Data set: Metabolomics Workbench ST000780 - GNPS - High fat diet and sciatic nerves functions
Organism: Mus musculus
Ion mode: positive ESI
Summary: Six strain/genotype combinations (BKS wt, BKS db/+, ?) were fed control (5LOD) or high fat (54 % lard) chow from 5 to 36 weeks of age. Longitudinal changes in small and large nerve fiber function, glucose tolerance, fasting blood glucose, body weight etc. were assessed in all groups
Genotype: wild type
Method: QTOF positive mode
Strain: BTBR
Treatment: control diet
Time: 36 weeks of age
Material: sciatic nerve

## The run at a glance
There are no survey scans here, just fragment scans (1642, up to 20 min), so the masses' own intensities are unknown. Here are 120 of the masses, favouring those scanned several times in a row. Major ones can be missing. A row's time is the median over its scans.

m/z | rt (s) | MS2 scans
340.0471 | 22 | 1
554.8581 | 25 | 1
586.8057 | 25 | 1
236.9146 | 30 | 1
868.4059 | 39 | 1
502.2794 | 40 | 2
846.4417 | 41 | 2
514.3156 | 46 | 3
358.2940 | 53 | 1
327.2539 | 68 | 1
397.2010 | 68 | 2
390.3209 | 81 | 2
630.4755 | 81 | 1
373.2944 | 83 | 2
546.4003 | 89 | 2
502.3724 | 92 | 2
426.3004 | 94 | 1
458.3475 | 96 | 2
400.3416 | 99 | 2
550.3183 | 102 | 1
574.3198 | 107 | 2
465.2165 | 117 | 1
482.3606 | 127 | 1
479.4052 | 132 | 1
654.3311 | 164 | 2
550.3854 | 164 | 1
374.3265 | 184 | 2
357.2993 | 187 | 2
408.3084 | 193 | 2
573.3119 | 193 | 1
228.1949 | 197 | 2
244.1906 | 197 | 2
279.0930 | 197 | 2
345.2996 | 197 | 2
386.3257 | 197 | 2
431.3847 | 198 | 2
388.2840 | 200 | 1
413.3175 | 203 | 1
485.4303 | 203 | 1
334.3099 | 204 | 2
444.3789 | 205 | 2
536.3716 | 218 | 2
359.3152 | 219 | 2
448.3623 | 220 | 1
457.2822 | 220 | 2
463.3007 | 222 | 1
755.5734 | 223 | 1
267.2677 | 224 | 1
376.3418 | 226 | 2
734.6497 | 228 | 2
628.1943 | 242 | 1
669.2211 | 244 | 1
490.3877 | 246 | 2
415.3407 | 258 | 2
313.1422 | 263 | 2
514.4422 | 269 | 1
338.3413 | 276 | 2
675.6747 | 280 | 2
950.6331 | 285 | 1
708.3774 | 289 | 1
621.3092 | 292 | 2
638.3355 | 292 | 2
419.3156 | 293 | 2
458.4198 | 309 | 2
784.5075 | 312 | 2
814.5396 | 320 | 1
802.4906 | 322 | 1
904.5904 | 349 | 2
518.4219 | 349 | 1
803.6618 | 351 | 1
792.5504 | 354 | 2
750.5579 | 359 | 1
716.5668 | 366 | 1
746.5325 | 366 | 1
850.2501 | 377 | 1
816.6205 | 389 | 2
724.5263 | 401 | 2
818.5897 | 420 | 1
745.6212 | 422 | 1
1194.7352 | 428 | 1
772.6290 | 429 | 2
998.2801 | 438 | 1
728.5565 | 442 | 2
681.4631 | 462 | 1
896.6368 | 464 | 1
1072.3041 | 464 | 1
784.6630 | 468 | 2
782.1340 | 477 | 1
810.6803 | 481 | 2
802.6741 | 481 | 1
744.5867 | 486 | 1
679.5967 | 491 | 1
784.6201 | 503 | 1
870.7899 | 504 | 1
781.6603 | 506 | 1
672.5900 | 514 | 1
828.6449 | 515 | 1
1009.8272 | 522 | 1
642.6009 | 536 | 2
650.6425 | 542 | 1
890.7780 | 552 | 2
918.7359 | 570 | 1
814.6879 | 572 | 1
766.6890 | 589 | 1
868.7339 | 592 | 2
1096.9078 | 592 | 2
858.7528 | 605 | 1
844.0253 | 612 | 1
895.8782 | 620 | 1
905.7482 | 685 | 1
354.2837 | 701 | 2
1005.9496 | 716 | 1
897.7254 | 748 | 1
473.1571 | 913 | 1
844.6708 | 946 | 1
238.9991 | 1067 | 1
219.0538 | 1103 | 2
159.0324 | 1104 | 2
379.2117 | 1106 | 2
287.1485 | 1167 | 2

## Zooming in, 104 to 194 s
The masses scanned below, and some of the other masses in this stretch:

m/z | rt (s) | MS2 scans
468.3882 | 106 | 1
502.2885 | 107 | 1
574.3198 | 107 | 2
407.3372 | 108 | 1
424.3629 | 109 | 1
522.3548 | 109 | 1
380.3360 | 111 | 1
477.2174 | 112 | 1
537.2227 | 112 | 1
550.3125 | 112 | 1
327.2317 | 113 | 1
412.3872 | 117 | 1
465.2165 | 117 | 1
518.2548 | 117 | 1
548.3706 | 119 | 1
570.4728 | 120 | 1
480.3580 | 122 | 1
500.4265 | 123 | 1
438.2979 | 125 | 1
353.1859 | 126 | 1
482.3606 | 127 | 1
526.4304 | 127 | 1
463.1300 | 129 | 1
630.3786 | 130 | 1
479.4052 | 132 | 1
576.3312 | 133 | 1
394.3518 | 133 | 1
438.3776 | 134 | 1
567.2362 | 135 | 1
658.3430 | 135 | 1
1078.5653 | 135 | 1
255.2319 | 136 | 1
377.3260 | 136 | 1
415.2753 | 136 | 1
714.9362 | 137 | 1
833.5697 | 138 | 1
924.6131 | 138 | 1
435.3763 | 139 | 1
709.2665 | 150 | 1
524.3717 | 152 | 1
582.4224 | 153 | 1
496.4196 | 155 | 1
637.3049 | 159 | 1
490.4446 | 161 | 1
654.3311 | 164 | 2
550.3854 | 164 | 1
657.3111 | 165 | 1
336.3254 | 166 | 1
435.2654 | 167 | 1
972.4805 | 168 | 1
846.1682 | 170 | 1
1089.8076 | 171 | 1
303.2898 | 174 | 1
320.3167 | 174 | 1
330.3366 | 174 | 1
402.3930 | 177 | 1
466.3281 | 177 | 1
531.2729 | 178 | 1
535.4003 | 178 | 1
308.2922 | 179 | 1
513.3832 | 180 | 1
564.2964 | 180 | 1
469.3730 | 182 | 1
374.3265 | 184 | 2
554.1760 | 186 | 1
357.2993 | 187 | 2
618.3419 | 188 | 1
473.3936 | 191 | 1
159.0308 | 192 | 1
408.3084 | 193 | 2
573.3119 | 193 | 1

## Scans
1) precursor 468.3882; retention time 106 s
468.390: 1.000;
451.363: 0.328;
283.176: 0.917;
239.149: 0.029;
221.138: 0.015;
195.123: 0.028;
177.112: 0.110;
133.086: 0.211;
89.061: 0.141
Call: Likely formula C24H50O7 ([M+NH4]+, ion C24H54NO7+). Likely class: Organooxygen compounds.
Fragment ions: 468.390 precursor | 451.363 C24H51O7+ | 283.176 C12H27O7+
Possible structures for C24H50O7 [M+NH4]+ (probability): Hexaethylene glycol monododecyl ether, CCCCCCCCCCCCOCCOCCOCCOCCOCCOCCO (0.45) | CCCCCCCCCCC(C)OCCOCCOCCOCCOCCOCCO (in silico) (0.04) | CCCCCCCC(CCCC)OCCOCCOCCOCCOCCOCCO (0.03) | something else (0.48)

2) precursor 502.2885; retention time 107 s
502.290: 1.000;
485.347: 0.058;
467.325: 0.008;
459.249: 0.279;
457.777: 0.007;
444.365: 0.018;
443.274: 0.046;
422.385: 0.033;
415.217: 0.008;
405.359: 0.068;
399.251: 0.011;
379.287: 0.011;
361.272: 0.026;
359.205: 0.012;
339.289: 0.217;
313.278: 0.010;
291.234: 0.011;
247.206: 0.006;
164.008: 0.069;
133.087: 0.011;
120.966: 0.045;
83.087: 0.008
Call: Likely formula C23H46NO7P ([M+Na]+, ion C23H46NNaO7P+). Likely class: Glycerophospholipids.
Fragment ions: 502.290 precursor | 459.249 C21H41NaO7P+ | 361.272 C21H38NaO3+ | 164.008 C2H8NNaO4P+

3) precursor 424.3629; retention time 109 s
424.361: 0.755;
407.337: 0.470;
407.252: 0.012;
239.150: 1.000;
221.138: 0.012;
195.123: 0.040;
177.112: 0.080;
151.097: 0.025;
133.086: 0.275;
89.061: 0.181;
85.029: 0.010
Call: Likely Laureth-5, CCCCCCCCCCCCOCCOCCOCCOCCOCCO or a close isomer (C22H46O6, [M+NH4]+). Likely class: Organooxygen compounds.
Fragment ions: 424.361 precursor | 407.337 C22H47O6+ | 239.150 C10H23O6+

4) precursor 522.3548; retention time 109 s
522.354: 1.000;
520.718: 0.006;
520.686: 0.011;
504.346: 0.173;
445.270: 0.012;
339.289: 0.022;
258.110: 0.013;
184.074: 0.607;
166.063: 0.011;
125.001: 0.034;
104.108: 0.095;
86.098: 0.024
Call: Level 3: LPC 18:1 | C26H52NO7P | [M+H]+.
Fragment ions: 522.354 precursor | 504.346 C26H51NO6P+ | 184.074 C5H15NO4P+ | 125.001 C2H6O4P+ | 104.108 C5H14NO+

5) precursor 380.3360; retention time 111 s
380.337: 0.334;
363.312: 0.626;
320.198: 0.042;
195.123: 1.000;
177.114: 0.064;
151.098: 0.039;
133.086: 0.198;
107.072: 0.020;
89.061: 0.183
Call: Likely 3,6,9,12-Tetraoxatetracosan-1-ol, CCCCCCCCCCCCOCCOCCOCCOCCO or a close isomer (C20H42O5, [M+NH4]+). Likely class: Organooxygen compounds.
Fragment ions: 380.337 precursor | 363.312 C20H43O5+ | 195.123 C8H19O5+

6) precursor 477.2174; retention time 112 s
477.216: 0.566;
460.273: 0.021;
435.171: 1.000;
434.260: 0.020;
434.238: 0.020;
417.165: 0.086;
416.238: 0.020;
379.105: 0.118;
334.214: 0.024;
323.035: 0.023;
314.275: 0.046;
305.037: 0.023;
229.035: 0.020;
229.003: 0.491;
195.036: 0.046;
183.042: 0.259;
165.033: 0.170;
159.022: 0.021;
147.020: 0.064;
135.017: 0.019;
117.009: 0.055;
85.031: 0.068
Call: Ion formula probably C22H39O7P2+.
Fragment ions: 477.216 precursor | 435.171 C19H33O7P2+ | 229.003 C5H11O6P2+

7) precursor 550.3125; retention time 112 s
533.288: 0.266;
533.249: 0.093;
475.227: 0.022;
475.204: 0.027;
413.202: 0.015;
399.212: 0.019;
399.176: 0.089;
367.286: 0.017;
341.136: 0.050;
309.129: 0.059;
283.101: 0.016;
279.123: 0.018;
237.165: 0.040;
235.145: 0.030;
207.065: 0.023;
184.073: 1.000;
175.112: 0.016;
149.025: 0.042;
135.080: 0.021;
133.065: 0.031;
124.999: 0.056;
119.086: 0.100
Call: Mass differences fit NH3 to 533.288. Small ions: 119.086 C9H11+. Candidate ion formulas, none certain: C28H44N3O8+, score 0.22; C25H48N3O8S+, score 0.17.

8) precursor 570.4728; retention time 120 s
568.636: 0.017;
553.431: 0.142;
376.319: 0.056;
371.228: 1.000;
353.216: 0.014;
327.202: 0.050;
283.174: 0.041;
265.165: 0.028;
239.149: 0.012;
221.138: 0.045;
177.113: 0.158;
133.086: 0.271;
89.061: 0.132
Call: Ion formula probably C33H64NO6+. This spectrum alone may not be enough to confirm it.

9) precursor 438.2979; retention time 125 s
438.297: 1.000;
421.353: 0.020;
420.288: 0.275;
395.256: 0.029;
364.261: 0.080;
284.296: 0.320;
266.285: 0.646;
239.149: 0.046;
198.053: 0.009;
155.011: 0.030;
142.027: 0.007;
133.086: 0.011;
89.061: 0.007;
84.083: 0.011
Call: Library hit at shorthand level: LPE O-16:1 | C21H44NO6P | [M+H]+. Belongs to ether lysophosphatidylethanolamine.
Fragment ions: 438.297 precursor | 420.288 C21H43NO5P+ | 364.261 C18H39NO4P+ | 284.296 C18H38NO+ | 266.285 C18H36N+ | 198.053 C5H13NO5P+ | 155.011 C3H8O5P+ | 142.027 C2H9NO4P+

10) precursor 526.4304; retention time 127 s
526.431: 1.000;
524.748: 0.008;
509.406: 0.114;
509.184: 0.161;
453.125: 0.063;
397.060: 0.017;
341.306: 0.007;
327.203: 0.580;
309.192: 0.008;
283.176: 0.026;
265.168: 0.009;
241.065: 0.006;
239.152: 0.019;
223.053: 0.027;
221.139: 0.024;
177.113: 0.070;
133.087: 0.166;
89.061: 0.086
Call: Likely formula C27H56O8 ([M+NH4]+, ion C27H60NO8+). Likely class: Organooxygen compounds.
Fragment ions: 526.431 precursor | 509.406 C27H57O8+ | 327.203 C14H31O8+ | 283.176 C12H27O7+

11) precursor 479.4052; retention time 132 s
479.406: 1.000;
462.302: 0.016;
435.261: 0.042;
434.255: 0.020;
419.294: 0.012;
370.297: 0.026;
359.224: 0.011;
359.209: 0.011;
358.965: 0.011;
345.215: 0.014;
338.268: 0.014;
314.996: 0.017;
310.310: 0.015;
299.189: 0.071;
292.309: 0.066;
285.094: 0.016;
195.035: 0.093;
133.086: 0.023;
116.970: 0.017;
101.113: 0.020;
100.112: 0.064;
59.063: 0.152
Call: The ion is C25H55N2O6+. This ion alone may not settle the call.

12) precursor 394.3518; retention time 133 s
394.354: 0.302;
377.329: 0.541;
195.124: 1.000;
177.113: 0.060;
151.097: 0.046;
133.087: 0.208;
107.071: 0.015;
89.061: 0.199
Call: Likely formula C21H44O5 ([M+NH4]+, ion C21H48NO5+). Likely class: Organooxygen compounds.
Fragment ions: 394.354 precursor | 377.329 C21H45O5+ | 195.124 C8H19O5+ | 151.097 C6H15O4+
Possible structures for C21H44O5 [M+NH4]+ (probability): 2-[2-[2-(2-tridecoxyethoxy)ethoxy]ethoxy]ethanol, CCCCCCCCCCCCCOCCOCCOCCOCCO (0.26) | 2-[2-[2-[2-(11-methyldodecoxy)ethoxy]ethoxy]ethoxy]ethanol, CC(C)CCCCCCCCCCOCCOCCOCCOCCO (0.03) | something else (0.71)

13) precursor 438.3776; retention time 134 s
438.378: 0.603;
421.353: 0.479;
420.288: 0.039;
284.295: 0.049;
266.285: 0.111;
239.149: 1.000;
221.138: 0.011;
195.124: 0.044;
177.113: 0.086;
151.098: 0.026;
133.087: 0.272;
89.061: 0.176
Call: Likely formula C23H48O6 ([M+NH4]+, ion C23H52NO6+). Likely class: Organooxygen compounds.
Fragment ions: 438.378 precursor | 421.353 C23H49O6+ | 239.149 C10H23O6+ | 195.124 C8H19O5+
Possible structures for C23H48O6 [M+NH4]+ (probability): 2-[2-[2-[2-(2-tridecoxyethoxy)ethoxy]ethoxy]ethoxy]ethanol, CCCCCCCCCCCCCOCCOCCOCCOCCOCCO (0.20) | CCCCCCCCCCCC(C)OCCOCCOCCOCCOCCO (in silico) (0.08) | CC(C)CC(C)CCCC(C)CCOCCOCCOCCOCCOCCO (0.03) | something else (0.69)

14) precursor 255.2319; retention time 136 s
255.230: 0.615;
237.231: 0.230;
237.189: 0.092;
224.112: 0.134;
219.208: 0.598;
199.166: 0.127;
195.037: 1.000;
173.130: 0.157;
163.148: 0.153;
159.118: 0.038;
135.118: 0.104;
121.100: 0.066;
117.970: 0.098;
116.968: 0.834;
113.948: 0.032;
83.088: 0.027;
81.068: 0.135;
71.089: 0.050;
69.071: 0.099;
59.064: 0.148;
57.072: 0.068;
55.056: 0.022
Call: Small ions: 69.071 C5H9+.

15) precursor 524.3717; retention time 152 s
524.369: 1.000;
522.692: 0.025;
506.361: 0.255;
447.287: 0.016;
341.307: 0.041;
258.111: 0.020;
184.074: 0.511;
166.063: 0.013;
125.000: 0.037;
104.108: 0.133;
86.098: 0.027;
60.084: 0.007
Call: Lipid: LPC 18:0 (C26H54NO7P, [M+H]+).
Fragment ions: 524.369 precursor | 506.361 C26H53NO6P+ | 341.307 C21H41O3+ | 184.074 C5H15NO4P+ | 125.000 C2H6O4P+ | 104.108 C5H14NO+ | 86.098 C5H12N+

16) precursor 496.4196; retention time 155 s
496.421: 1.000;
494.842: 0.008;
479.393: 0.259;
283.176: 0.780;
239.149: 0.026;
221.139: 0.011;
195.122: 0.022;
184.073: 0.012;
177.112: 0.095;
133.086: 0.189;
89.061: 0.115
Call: Likely formula C26H54O7 ([M+NH4]+, ion C26H58NO7+). Likely class: Organooxygen compounds.
Fragment ions: 496.421 precursor | 479.393 C26H55O7+ | 283.176 C12H27O7+

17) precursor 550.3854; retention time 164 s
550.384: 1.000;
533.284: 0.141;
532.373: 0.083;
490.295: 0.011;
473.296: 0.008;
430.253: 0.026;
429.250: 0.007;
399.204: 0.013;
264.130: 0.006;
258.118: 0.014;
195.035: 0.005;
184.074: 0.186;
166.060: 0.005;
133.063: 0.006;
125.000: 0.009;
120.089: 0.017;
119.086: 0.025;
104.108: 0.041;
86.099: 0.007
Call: Lipid: LPC 20:1 (C28H56NO7P, [M+H]+).
Fragment ions: 550.384 precursor | 184.074 C5H15NO4P+ | 125.000 C2H6O4P+ | 119.086 C9H11+ | 104.108 C5H14NO+

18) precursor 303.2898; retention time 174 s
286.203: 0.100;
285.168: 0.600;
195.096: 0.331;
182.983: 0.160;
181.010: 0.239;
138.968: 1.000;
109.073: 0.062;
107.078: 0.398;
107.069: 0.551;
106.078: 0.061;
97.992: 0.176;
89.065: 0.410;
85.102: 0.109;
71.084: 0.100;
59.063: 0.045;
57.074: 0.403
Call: Ion formula probably C18H39O3+. This ion alone may not settle the call.

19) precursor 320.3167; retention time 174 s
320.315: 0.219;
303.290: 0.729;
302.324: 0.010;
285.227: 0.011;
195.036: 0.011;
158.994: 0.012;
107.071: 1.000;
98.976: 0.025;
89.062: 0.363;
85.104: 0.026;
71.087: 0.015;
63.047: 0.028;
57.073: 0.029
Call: [M+NH4]+ of C18H38O3; a weak lead is 2-(2-tetradecoxyethoxy)ethanol, CCCCCCCCCCCCCCOCCOCCO or something close to it.
Fragment ions: 320.315 precursor | 303.290 C18H39O3+ | 107.071 C4H11O3+

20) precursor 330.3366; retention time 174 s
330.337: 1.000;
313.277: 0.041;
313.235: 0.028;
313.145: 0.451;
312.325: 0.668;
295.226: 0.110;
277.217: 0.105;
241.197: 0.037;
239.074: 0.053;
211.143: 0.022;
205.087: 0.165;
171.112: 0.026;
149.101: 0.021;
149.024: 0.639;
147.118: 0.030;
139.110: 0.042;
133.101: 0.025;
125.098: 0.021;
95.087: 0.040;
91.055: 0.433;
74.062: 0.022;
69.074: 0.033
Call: Ion formula probably C20H44NO2+.

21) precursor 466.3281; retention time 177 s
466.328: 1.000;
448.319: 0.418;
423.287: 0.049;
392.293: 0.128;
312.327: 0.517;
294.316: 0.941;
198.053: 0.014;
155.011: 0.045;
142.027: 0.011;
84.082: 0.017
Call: Likely formula C23H48NO6P ([M+H]+, ion C23H49NO6P+). Likely class: Glycerophospholipids.
Fragment ions: 466.328 precursor | 448.319 C23H47NO5P+ | 423.287 C21H44O6P+ | 392.293 C20H43NO4P+ | 312.327 C20H42NO+ | 294.316 C20H40N+ | 155.011 C3H8O5P+

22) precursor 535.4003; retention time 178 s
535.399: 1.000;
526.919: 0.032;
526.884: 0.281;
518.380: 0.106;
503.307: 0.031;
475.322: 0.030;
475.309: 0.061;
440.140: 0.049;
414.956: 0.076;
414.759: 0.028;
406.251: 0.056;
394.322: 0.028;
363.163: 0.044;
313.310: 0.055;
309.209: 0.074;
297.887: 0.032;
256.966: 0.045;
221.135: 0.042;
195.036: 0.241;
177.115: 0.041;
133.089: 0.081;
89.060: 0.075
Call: Mass differences fit NH3 to 518.380. Small ions: 89.060 C4H9O2+. Often a marker: 89.060 (polyethylene glycol unit); isomers are possible.

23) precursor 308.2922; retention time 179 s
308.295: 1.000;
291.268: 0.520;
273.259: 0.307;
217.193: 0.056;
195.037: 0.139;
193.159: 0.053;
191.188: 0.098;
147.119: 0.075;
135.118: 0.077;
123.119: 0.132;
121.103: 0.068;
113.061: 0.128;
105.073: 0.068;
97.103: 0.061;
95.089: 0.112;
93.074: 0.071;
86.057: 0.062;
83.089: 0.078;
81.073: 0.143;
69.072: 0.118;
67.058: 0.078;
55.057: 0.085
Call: Ion formula probably C20H38NO+. A better scan would help confirm this.

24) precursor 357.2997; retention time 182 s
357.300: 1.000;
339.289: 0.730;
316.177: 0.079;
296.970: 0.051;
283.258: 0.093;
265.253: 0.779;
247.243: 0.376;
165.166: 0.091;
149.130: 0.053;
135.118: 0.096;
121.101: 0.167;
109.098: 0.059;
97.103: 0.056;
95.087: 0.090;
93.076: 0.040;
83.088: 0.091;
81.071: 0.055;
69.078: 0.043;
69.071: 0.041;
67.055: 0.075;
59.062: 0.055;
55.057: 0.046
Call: Likely formula C21H40O4 ([M+H]+, ion C21H41O4+). Likely class: Glycerolipids.
Fragment ions: 357.300 precursor | 339.289 C21H39O3+ | 265.253 C18H33O+ | 247.243 C18H31+ | 135.118 C10H15+ | 121.101 C9H13+ | 97.103 C7H13+ | 67.055 C5H7+

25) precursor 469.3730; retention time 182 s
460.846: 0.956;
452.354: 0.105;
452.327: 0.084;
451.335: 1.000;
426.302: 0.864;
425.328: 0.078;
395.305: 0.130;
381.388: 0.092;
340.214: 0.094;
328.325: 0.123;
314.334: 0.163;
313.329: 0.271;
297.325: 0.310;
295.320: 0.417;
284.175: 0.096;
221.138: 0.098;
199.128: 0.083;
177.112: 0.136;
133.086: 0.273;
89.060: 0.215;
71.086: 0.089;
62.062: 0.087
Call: Small ions: 89.060 C4H9O2+, 71.086 C5H11+. Often a marker: 89.060 (polyethylene glycol unit); isomers are possible.

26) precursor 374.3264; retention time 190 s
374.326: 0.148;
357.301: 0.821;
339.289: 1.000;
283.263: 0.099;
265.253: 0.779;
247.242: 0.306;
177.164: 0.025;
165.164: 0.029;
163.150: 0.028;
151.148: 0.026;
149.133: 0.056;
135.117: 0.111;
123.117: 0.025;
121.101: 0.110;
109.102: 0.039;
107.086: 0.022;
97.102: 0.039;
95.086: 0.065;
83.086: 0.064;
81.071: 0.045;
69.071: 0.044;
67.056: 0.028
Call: Comes out with scan 24, and the two masses fit one molecule, C21H40O4, as [M+H]+ there and [M+NH4]+ here. Lipid MG 18:1 (C21H40O4, [M+NH4]+); chains and positions are not fixed.
Fragment ions: 374.326 precursor | 357.301 C21H41O4+ | 339.289 C21H39O3+ | 283.263 C18H35O2+ | 265.253 C18H33O+ | 247.242 C18H31+ | 149.133 C11H17+ | 135.117 C10H15+ | 121.101 C9H13+ | 95.086 C7H11+ | 83.086 C6H11+ | 81.071 C6H9+ | 69.071 C5H9+

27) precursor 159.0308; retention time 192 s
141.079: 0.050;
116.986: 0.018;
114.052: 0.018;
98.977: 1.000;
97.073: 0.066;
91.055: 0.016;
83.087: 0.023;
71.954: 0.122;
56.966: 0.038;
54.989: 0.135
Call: Likely inorganic or metal-containing ion.

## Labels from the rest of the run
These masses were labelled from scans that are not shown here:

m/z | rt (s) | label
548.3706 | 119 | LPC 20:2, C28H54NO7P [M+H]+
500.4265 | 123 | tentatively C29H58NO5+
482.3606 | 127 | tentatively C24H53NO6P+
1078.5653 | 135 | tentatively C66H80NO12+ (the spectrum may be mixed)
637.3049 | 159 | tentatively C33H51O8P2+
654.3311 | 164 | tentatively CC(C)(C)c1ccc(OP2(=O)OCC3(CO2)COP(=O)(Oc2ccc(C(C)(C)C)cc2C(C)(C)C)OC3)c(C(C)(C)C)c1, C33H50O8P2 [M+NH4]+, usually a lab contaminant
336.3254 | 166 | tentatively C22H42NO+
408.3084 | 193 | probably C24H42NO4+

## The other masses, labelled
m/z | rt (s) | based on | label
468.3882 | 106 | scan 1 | probably C24H50O7 [M+NH4]+, in a PEG-type series, so probably a contaminant
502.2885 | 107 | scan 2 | probably C23H46NO7P [M+Na]+
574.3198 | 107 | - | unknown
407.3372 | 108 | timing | probably [M+H]+ of the molecule that gives 424.3629 (likely Laureth-5 or an isomer), usually a lab contaminant
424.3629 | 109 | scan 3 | likely Laureth-5 or an isomer, C22H46O6 [M+NH4]+, usually a lab contaminant
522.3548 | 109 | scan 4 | LPC 18:1, C26H52NO7P [M+H]+
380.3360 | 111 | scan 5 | likely 3,6,9,12-Tetraoxatetracosan-1-ol or an isomer, C20H42O5 [M+NH4]+, usually a lab contaminant
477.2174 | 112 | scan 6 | tentatively C22H39O7P2+
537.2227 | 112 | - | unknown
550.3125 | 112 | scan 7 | unknown
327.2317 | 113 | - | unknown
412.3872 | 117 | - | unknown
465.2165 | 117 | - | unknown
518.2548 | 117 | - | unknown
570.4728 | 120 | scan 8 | tentatively C33H64NO6+
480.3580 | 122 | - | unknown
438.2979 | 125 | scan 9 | putatively LPE O-16:1, C21H44NO6P [M+H]+
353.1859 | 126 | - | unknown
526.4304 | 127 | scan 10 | probably C27H56O8 [M+NH4]+
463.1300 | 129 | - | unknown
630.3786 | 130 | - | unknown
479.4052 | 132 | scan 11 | probably C25H55N2O6+
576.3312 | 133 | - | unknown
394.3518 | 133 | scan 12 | probably C21H44O5 [M+NH4]+
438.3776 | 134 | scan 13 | probably C23H48O6 [M+NH4]+
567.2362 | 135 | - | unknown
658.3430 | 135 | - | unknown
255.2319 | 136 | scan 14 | unknown
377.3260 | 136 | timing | probably [M+H]+ of the molecule that gives 394.3518 (C21H44O5)
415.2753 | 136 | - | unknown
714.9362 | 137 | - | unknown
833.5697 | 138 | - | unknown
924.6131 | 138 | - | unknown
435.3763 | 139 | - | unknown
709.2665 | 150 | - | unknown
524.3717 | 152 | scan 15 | LPC 18:0, C26H54NO7P [M+H]+
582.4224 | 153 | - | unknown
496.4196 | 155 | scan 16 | probably C26H54O7 [M+NH4]+
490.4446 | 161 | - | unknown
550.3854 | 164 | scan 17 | LPC 20:1, C28H56NO7P [M+H]+
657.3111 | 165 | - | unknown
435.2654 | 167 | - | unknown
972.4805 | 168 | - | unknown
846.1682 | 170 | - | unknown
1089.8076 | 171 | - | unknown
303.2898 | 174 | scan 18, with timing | probably [M+H]+ of the molecule that gives 320.3167 (tentatively 2-(2-tetradecoxyethoxy)ethanol or an isomer), usually a lab contaminant
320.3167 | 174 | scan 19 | tentatively 2-(2-tetradecoxyethoxy)ethanol or an isomer, C18H38O3 [M+NH4]+, usually a lab contaminant
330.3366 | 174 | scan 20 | tentatively C20H44NO2+
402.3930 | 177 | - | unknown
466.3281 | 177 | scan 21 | probably C23H48NO6P [M+H]+
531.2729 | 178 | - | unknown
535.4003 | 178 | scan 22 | unknown
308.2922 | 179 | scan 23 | tentatively C20H38NO+
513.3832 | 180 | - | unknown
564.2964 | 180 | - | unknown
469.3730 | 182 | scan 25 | unknown
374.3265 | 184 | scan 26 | MG 18:1, C21H40O4 [M+NH4]+
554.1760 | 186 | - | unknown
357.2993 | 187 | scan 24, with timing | probably [M+H]+ of the molecule that gives 374.3265 (MG 18:1)
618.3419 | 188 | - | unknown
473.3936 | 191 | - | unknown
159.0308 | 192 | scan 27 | probably an inorganic or metal-containing ion
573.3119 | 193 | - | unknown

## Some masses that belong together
- At 109 s, 2 masses probably come from one molecule, likely Laureth-5 or an isomer (C22H46O6), usually a lab contaminant: 424.3629 [M+NH4]+ and 407.3372 [M+H]+.
- At 133 s, 2 masses probably come from one molecule, C21H44O5: 394.3518 [M+NH4]+ and 377.3260 [M+H]+.
- At 174 s, 2 masses probably come from one molecule, tentatively 2-(2-tetradecoxyethoxy)ethanol or an isomer (C18H38O3), usually a lab contaminant: 320.3167 [M+NH4]+ and 303.2898 [M+H]+.
- At 184 s, 2 masses probably come from one molecule, MG 18:1 (C21H40O4): 374.3265 [M+NH4]+ and 357.2993 [M+H]+.